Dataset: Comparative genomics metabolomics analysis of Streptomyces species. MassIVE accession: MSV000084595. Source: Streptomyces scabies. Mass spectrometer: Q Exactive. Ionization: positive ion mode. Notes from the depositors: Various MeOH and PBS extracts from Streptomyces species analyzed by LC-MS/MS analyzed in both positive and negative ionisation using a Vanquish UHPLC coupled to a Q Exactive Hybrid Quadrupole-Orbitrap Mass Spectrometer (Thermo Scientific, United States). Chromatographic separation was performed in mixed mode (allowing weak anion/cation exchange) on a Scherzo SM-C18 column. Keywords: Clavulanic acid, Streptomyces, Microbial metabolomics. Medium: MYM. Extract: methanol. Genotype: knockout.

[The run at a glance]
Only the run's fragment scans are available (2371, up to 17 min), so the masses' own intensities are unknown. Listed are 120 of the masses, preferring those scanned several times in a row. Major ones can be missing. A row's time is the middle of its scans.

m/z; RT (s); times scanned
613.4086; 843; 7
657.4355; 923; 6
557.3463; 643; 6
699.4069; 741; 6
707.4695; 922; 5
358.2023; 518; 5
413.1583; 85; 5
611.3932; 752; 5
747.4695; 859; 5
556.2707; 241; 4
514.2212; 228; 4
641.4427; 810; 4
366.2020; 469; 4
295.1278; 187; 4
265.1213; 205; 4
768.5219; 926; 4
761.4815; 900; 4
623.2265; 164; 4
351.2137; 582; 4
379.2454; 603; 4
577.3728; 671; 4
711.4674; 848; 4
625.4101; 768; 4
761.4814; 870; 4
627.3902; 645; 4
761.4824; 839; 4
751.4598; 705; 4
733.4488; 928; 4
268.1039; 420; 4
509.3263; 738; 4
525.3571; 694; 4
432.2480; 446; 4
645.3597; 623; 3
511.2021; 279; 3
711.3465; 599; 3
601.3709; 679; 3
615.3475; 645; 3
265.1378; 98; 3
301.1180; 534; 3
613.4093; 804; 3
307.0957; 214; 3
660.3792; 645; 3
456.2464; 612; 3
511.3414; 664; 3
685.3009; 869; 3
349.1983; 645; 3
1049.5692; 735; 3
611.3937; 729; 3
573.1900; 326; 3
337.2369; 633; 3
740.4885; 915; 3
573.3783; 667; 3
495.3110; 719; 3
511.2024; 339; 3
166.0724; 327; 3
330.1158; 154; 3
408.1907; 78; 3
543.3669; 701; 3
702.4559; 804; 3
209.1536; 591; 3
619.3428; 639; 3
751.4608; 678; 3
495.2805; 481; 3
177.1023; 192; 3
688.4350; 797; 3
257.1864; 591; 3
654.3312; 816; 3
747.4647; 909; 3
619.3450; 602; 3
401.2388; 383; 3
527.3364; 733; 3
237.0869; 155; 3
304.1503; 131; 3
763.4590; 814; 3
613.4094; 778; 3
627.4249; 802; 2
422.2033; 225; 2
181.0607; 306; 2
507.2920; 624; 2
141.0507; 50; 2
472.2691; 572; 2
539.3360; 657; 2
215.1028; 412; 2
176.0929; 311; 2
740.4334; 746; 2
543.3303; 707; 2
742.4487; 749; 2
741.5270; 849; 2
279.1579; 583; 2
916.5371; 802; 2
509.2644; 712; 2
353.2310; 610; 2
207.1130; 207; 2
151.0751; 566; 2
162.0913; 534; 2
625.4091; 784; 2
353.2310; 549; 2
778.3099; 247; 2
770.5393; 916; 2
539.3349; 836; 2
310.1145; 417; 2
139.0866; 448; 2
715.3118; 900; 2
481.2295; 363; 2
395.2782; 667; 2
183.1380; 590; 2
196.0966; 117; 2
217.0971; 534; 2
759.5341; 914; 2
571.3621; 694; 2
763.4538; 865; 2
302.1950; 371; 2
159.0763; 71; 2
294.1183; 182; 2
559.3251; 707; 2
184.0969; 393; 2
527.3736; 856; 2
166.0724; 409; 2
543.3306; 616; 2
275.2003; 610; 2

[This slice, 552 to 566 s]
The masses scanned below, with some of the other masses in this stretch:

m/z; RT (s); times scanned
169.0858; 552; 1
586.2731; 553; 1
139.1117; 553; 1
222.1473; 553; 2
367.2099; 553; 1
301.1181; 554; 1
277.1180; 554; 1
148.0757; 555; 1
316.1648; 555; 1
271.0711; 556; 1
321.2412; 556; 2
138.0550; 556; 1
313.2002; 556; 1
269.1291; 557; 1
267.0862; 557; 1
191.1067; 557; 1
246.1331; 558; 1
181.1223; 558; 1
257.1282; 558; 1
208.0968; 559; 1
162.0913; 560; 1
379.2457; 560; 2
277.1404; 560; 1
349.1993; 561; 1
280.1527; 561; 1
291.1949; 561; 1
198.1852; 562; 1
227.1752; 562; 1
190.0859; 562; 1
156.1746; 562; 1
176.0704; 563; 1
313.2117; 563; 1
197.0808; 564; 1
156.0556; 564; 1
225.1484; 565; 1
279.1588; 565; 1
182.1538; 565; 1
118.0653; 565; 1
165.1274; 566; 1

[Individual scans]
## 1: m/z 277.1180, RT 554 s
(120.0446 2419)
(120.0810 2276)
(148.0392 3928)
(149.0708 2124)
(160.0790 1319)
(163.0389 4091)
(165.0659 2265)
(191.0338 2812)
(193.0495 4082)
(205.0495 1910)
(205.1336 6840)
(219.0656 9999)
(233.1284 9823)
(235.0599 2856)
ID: Tentative composition C14H17N2O4+.
Peaks: 120.0446 = C7H6NO+; 120.0810 = C8H10N+; 148.0392 = C8H6NO2+; 149.0708 = C8H9N2O+; 163.0389 = C9H7O3+; 165.0659 = C8H9N2O2+; 191.0338 = C10H7O4+ (loss of C4H10N2); 193.0495 = C10H9O4+ (loss of C4H8N2); 205.0495 = C11H9O4+ (loss of C3H8N2); 205.1336 = C12H17N2O+ (loss of C2O3); 219.0656 = C12H11O4+ (loss of C2H6N2); 233.1284 = C13H17N2O2+ (loss of CO2)

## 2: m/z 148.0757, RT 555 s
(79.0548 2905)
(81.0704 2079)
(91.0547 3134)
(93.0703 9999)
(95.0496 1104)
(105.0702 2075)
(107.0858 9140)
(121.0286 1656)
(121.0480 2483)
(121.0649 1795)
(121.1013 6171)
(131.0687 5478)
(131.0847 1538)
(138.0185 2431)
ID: Ion formula C9H10NO+; adduct and structure open. May be an in-source fragment. Much of the strong signal is not assigned to this ion.

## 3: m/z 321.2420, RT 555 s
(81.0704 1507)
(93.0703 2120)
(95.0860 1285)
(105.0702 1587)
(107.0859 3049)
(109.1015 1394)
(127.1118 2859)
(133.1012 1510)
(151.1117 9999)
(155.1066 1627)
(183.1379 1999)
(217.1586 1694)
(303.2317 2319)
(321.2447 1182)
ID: C20H33O3+; most likely C20H32O3 as [M+H]+. No structure assigned.
Peaks: 81.0704 = C6H9+; 93.0703 = C7H9+; 95.0860 = C7H11+; 105.0702 = C8H9+; 107.0859 = C8H11+; 109.1015 = C8H13+; 127.1118 = C8H15O+; 133.1012 = C10H13+; 151.1117 = C10H15O+; 155.1066 = C9H15O2+; 183.1379 = C11H19O2+; 217.1586 = C15H21O+; 303.2317 = C20H31O2+ (loss of H2O); 321.2447 = C20H33O3+ precursor

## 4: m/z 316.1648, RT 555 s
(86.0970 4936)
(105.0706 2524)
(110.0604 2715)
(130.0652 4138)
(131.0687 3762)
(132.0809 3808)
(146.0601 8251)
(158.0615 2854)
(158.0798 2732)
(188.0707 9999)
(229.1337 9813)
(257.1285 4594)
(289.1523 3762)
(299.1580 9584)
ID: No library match. No confident formula. By mass alone: 132.0809 C9H10N+, 130.0652 C9H8N+, 110.0604 C6H8NO+, 105.0706 C8H9+, 86.0970 C5H12N+. Commonly read as 130.0652 (indole methylene), 86.0970 (leucine or isoleucine immonium), though other structures fit.

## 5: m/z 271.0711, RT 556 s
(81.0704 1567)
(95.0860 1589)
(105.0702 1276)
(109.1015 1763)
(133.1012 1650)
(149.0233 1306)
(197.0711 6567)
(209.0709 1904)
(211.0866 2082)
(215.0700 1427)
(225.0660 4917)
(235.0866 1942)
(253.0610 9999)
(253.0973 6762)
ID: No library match. No confident formula. Precursor loses H2O to 253.0610, CH2O2 to 225.0660, C2H2O3 to 197.0711. By mass alone: 133.1012 C10H13+, 105.0702 C8H9+, 81.0704 C6H9+.

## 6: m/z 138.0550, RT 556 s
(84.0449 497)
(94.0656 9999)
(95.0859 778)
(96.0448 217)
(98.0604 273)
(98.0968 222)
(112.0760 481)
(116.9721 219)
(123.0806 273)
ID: Ion formula C7H8NO2+; adduct and structure open.
Peaks: 84.0449 = C4H6NO+ (loss of C3H2O); 94.0656 = C6H8N+ (loss of CO2)

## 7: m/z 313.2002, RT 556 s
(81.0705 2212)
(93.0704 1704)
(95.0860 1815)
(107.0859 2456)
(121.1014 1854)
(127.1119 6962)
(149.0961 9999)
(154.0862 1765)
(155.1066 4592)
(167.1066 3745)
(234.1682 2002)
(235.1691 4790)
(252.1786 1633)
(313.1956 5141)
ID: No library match. No confident formula. By mass alone: 155.1066 C9H15O2+, 149.0961 C10H13O+, 127.1119 C8H15O+, 121.1014 C9H13+, 107.0859 C8H11+, 95.0860 C7H11+, 93.0704 C7H9+, 81.0705 C6H9+.

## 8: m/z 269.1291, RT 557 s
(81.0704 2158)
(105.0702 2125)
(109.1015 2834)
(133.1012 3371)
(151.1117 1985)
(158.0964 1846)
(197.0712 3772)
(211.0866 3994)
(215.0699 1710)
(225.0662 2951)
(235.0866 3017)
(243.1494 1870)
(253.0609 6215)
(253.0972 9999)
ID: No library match. No confident formula. By mass alone: 158.0964 C11H12N+, 151.1117 C10H15O+, 133.1012 C10H13+, 109.1015 C8H13+, 105.0702 C8H9+, 81.0704 C6H9+.

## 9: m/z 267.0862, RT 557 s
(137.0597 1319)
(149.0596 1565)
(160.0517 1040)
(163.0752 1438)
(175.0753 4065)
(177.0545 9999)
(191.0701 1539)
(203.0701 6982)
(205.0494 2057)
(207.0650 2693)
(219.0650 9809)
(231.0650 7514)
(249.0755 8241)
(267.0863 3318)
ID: Ion formula C13H15O6+; adduct and structure open.
Peaks: 137.0597 = C8H9O2+; 149.0596 = C9H9O2+; 160.0517 = C10H8O2+•; 163.0752 = C10H11O2+; 175.0753 = C11H11O2+ (loss of C2H4O4); 177.0545 = C10H9O3+ (loss of C3H6O3); 191.0701 = C11H11O3+ (loss of C2H4O3); 203.0701 = C12H11O3+ (loss of CH2O2 + H2O); 205.0494 = C11H9O4+ (loss of C2H6O2); 207.0650 = C11H11O4+ (loss of C2H4O2); 219.0650 = C12H11O4+ (loss of CH4O2); 231.0650 = C13H11O4+ (loss of 2 H2O); 249.0755 = C13H13O5+ (loss of H2O); 267.0863 = C13H15O6+ precursor

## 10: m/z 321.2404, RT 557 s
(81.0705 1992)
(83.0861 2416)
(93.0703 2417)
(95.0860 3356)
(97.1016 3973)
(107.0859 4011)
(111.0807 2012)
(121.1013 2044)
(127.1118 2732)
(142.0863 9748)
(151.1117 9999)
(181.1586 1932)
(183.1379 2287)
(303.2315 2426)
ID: Tentative composition C18H34NaO3+. This spectrum alone may not be enough to confirm it.
Peaks: 81.0705 = C6H9+; 83.0861 = C6H11+; 93.0703 = C7H9+; 95.0860 = C7H11+; 97.1016 = C7H13+; 107.0859 = C8H11+; 111.0807 = C7H11O+; 121.1013 = C9H13+; 127.1118 = C8H15O+; 151.1117 = C10H15O+; 181.1586 = C12H21O+; 183.1379 = C11H19O2+

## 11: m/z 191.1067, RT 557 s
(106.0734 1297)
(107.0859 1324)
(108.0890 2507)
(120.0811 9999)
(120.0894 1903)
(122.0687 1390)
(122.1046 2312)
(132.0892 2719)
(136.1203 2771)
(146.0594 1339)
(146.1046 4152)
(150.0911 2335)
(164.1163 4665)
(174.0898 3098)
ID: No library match. No confident formula. By mass alone: 120.0811 C8H10N+, 107.0859 C8H11+. Commonly read as 120.0811 (phenylalanine immonium), though other structures fit.

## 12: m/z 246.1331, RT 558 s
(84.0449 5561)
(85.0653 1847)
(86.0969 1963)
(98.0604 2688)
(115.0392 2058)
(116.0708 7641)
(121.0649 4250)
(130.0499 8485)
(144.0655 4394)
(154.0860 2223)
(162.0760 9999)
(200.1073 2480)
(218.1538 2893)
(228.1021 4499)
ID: C11H20NO5+; most likely C11H19NO5 as [M+H]+. No structure assigned. Likely class: Carboxylic acids and derivatives.
Peaks: 84.0449 = C4H6NO+; 85.0653 = C5H9O+; 86.0969 = C5H12N+; 98.0604 = C5H8NO+; 115.0392 = C5H7O3+; 116.0708 = C5H10NO2+; 121.0649 = C8H9O+; 130.0499 = C5H8NO3+; 144.0655 = C6H10NO3+; 154.0860 = C8H12NO2+ (loss of C3H8O3); 162.0760 = C6H12NO4+ (loss of C5H8O)

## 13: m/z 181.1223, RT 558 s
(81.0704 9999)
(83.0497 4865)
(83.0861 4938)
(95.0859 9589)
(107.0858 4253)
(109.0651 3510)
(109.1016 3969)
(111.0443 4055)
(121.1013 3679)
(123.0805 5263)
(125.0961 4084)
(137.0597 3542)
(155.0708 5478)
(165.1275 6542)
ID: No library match. No confident formula. Precursor loses C2H4O2 to 121.1013. By mass alone: 165.1275 C11H17O+, 125.0961 C8H13O+, 123.0805 C8H11O+, 121.1013 C9H13+, 111.0443 C6H7O2+, 109.1016 C8H13+, 109.0651 C7H9O+, 107.0858 C8H11+, 95.0859 C7H11+, 83.0861 C6H11+, 83.0497 C5H7O+, 81.0704 C6H9+.

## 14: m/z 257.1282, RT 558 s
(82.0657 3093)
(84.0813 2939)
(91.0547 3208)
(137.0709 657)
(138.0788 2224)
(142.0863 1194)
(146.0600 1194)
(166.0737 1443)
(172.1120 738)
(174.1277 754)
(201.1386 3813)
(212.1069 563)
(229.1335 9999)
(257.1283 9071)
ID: Ion formula C15H17N2O2+; adduct and structure open. Likely class: Carboxylic acids and derivatives.
Peaks: 82.0657 = C5H8N+; 84.0813 = C5H10N+; 91.0547 = C7H7+; 137.0709 = C7H9N2O+; 138.0788 = C7H10N2O+•; 142.0863 = C7H12NO2+; 146.0600 = C9H8NO+; 166.0737 = C8H10N2O2+•; 172.1120 = C12H14N+ (loss of C3H3NO2); 174.1277 = C12H16N+ (loss of C3HNO2); 201.1386 = C13H17N2+ (loss of C2O2); 212.1069 = C14H14NO+ (loss of CH3NO); 229.1335 = C14H17N2O+ (loss of CO); 257.1283 = C15H17N2O2+ precursor

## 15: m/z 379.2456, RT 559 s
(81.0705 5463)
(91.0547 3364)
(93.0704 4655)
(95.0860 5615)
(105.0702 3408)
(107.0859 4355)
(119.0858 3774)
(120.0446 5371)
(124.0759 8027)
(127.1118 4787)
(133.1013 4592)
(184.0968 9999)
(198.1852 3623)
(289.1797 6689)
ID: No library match. No confident formula. By mass alone: 133.1013 C10H13+, 127.1118 C8H15O+, 124.0759 C7H10NO+, 119.0858 C9H11+, 107.0859 C8H11+, 105.0702 C8H9+, 95.0860 C7H11+, 93.0704 C7H9+, 91.0547 C7H7+, 81.0705 C6H9+. Commonly read as 91.0547 (benzyl or tropylium), though other structures fit.

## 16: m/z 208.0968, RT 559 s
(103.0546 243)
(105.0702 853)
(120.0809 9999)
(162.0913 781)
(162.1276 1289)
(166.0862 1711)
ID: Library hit: N-acetylphenylalanine; C11H13NO3; [M+H]+; c1ccccc1CC(NC(C)=O)C(=O)O. (Organic acids and derivatives / Carboxylic acids and derivatives).
Peaks: 103.0546 = C8H7+; 120.0809 = C8H10N+ phenylalanine immonium; 162.0913 = C10H12NO+ (loss of CH2O2); 166.0862 = C9H12NO2+ (loss of C2H2O)

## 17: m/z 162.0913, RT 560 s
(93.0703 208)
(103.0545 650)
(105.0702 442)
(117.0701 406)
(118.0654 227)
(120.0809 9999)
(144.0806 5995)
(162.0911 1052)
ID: Ion formula C10H12NO+; adduct and structure open. May be an in-source fragment.
Peaks: 103.0545 = C8H7+ (loss of C2H5NO); 105.0702 = C8H9+ (loss of C2H3NO); 117.0701 = C9H9+ (loss of CH3NO); 120.0809 = C8H10N+ (loss of C2H2O); 144.0806 = C10H10N+ (loss of H2O); 162.0911 = C10H12NO+ precursor

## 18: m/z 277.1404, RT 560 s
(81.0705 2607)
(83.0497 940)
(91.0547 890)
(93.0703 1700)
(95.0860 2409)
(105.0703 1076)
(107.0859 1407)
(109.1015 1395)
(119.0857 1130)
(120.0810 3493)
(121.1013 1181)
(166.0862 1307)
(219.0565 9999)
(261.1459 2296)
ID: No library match. No confident formula. By mass alone: 121.1013 C9H13+, 119.0857 C9H11+, 109.1015 C8H13+, 107.0859 C8H11+, 105.0703 C8H9+, 95.0860 C7H11+, 93.0703 C7H9+, 91.0547 C7H7+, 83.0497 C5H7O+, 81.0705 C6H9+.

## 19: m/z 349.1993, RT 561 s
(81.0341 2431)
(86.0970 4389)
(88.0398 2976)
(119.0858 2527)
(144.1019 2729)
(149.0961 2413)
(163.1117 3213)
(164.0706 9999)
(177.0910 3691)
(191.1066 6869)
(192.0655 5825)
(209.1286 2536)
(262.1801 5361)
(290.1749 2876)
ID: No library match. No confident formula. By mass alone: 163.1117 C11H15O+, 149.0961 C10H13O+, 144.1019 C7H14NO2+, 119.0858 C9H11+, 88.0398 C3H6NO2+, 86.0970 C5H12N+, 81.0341 C5H5O+. Commonly read as 86.0970 (leucine or isoleucine immonium), though other structures fit.

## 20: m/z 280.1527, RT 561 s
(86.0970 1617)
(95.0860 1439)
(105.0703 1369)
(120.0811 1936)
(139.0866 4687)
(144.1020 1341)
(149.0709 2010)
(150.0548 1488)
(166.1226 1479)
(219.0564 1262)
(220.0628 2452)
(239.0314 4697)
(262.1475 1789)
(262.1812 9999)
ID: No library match. No confident formula. By mass alone: 166.1226 C10H16NO+, 144.1020 C7H14NO2+, 120.0811 C8H10N+, 95.0860 C7H11+, 86.0970 C5H12N+. Commonly read as 120.0811 (phenylalanine immonium), 86.0970 (leucine or isoleucine immonium), though other structures fit.

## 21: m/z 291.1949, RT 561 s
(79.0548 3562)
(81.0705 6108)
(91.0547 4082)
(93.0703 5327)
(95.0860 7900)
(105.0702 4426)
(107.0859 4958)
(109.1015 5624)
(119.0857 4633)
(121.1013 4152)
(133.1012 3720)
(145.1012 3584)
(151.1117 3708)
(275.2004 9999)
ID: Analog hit: FA 18:2;O3 | [M+H-2H2O]+ | delta -2.0157 | -H2. Ion formula C18H27O3+. The formula is firmer than the structure.
Peaks: 79.0548 = C6H7+; 81.0705 = C6H9+; 91.0547 = C7H7+; 93.0703 = C7H9+; 95.0860 = C7H11+; 105.0702 = C8H9+; 107.0859 = C8H11+; 109.1015 = C8H13+; 119.0857 = C9H11+; 121.1013 = C9H13+; 133.1012 = C10H13+; 145.1012 = C11H13+; 151.1117 = C10H15O+

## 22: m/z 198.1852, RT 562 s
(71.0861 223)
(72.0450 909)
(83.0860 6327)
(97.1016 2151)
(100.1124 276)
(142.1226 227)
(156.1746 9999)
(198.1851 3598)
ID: Ion formula C12H24NO+; adduct and structure open.
Peaks: 72.0450 = C3H6NO+; 83.0860 = C6H11+; 97.1016 = C7H13+; 156.1746 = C10H22N+ (loss of C2H2O); 198.1851 = C12H24NO+ precursor

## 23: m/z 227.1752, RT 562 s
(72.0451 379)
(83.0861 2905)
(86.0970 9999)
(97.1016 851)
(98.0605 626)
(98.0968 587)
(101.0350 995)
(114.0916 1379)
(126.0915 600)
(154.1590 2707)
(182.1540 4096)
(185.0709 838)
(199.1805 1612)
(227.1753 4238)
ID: Ion formula C12H23N2O2+; adduct and structure open. Likely class: Carboxylic acids and derivatives.
Peaks: 83.0861 = C6H11+; 86.0970 = C5H12N+; 97.1016 = C7H13+; 98.0605 = C5H8NO+; 98.0968 = C6H12N+; 101.0350 = C3H5N2O2+; 114.0916 = C6H12NO+; 126.0915 = C7H12NO+; 154.1590 = C10H20N+ (loss of C2H3NO2); 182.1540 = C11H20NO+ (loss of CH3NO); 199.1805 = C11H23N2O+ (loss of CO); 227.1753 = C12H23N2O2+ precursor

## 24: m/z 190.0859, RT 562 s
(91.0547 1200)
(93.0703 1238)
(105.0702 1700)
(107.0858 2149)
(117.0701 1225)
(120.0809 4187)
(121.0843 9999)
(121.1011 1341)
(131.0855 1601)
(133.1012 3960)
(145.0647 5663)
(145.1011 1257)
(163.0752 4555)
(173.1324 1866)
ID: Tentative composition C11H12NO2+.
Peaks: 91.0547 = C7H7+ (loss of C4H5NO2); 93.0703 = C7H9+ (loss of C4H3NO2); 105.0702 = C8H9+ (loss of C3H3NO2); 107.0858 = C8H11+ (loss of C3HNO2); 117.0701 = C9H9+ (loss of C2H3NO2); 120.0809 = C8H10N+ (loss of C3H2O2); 131.0855 = C10H11+ (loss of CHNO2); 145.0647 = C10H9O+ (loss of CH3NO); 163.0752 = C10H11O2+ (loss of HCN)

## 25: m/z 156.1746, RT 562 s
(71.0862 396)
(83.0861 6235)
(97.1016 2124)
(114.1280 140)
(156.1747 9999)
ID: Ion formula C10H22N+; adduct and structure open.
Peaks: 71.0862 = C5H11+ (loss of C5H11N); 83.0861 = C6H11+ (loss of C4H11N); 97.1016 = C7H13+ (loss of C3H9N); 156.1747 = C10H22N+ precursor

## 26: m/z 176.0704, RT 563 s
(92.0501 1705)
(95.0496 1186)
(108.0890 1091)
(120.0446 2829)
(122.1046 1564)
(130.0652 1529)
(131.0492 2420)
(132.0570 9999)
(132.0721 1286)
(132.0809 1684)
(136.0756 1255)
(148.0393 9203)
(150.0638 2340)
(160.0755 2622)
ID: Ion formula C10H10NO2+; adduct and structure open.
Peaks: 92.0501 = C6H6N+ (loss of C4H4O2); 95.0496 = C6H7O+ (loss of C4H3NO); 120.0446 = C7H6NO+ (loss of C3H4O); 130.0652 = C9H8N+ (loss of CH2O2); 131.0492 = C9H7O+ (loss of CH3NO); 132.0570 = C9H8O+•; 132.0809 = C9H10N+ (loss of CO2); 148.0393 = C8H6NO2+ (loss of C2H4)

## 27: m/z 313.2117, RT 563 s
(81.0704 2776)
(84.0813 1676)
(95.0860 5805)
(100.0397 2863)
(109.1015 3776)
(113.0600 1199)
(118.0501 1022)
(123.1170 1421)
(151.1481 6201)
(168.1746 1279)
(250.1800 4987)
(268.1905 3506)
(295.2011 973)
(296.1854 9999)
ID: Ion formula C16H29N2O4+; adduct and structure open.
Peaks: 81.0704 = C6H9+; 84.0813 = C5H10N+; 95.0860 = C7H11+; 100.0397 = C4H6NO2+; 109.1015 = C8H13+; 113.0600 = C6H9O2+; 118.0501 = C4H8NO3+; 123.1170 = C9H15+; 151.1481 = C11H19+; 168.1746 = C11H22N+; 250.1800 = C15H24NO2+ (loss of CH5NO2); 268.1905 = C15H26NO3+ (loss of CH3NO); 295.2011 = C16H27N2O3+ (loss of H2O); 296.1854 = C16H26NO4+ (loss of NH3)

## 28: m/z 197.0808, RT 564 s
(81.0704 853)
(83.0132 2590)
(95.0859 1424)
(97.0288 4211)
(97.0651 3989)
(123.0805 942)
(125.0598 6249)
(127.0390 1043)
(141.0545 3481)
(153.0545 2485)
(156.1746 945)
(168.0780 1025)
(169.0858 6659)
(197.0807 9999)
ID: Ion formula C10H13O4+; adduct and structure open.
Peaks: 81.0704 = C6H9+; 83.0132 = C4H3O2+; 95.0859 = C7H11+; 97.0288 = C5H5O2+; 97.0651 = C6H9O+; 123.0805 = C8H11O+ (loss of C2H2O3); 125.0598 = C7H9O2+ (loss of C3H4O2); 127.0390 = C6H7O3+ (loss of C4H6O); 141.0545 = C7H9O3+ (loss of C3H4O); 153.0545 = C8H9O3+ (loss of C2H4O); 168.0780 = C9H12O3+•; 169.0858 = C9H13O3+ (loss of CO); 197.0807 = C10H13O4+ precursor

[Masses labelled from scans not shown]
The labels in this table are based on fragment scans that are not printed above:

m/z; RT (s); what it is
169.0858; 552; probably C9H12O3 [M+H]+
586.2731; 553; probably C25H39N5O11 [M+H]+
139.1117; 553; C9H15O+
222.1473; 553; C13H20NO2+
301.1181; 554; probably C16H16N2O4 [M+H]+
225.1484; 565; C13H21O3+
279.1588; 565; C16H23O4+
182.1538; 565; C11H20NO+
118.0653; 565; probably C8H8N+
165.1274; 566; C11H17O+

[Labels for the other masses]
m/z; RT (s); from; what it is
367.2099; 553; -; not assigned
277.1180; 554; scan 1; tentatively C14H17N2O4+
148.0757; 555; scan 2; probably C9H10NO+ (the spectrum may be mixed)
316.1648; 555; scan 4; not assigned
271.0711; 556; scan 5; not assigned
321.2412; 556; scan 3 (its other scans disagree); probably C20H32O3 [M+H]+
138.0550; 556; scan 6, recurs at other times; C7H8NO2+ (perhaps background, or a peak's tail)
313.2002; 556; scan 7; not assigned
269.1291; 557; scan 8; not assigned
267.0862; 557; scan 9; C13H15O6+
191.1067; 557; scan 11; not assigned
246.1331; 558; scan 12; probably C11H19NO5 [M+H]+
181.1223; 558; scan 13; not assigned
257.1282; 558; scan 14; C15H17N2O2+
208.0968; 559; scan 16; putatively N-acetylphenylalanine, C11H13NO3 [M+H]+
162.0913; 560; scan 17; C10H12NO+
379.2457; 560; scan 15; not assigned
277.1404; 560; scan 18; not assigned
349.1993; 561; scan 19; not assigned
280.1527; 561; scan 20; not assigned
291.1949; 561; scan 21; C18H27O3+
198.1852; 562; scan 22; C12H24NO+
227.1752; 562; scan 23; C12H23N2O2+
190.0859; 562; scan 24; tentatively C11H12NO2+
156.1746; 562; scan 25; C10H22N+
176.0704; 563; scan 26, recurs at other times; C10H10NO2+ (perhaps background, or a peak's tail)
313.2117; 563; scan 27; C16H29N2O4+
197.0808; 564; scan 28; C10H13O4+
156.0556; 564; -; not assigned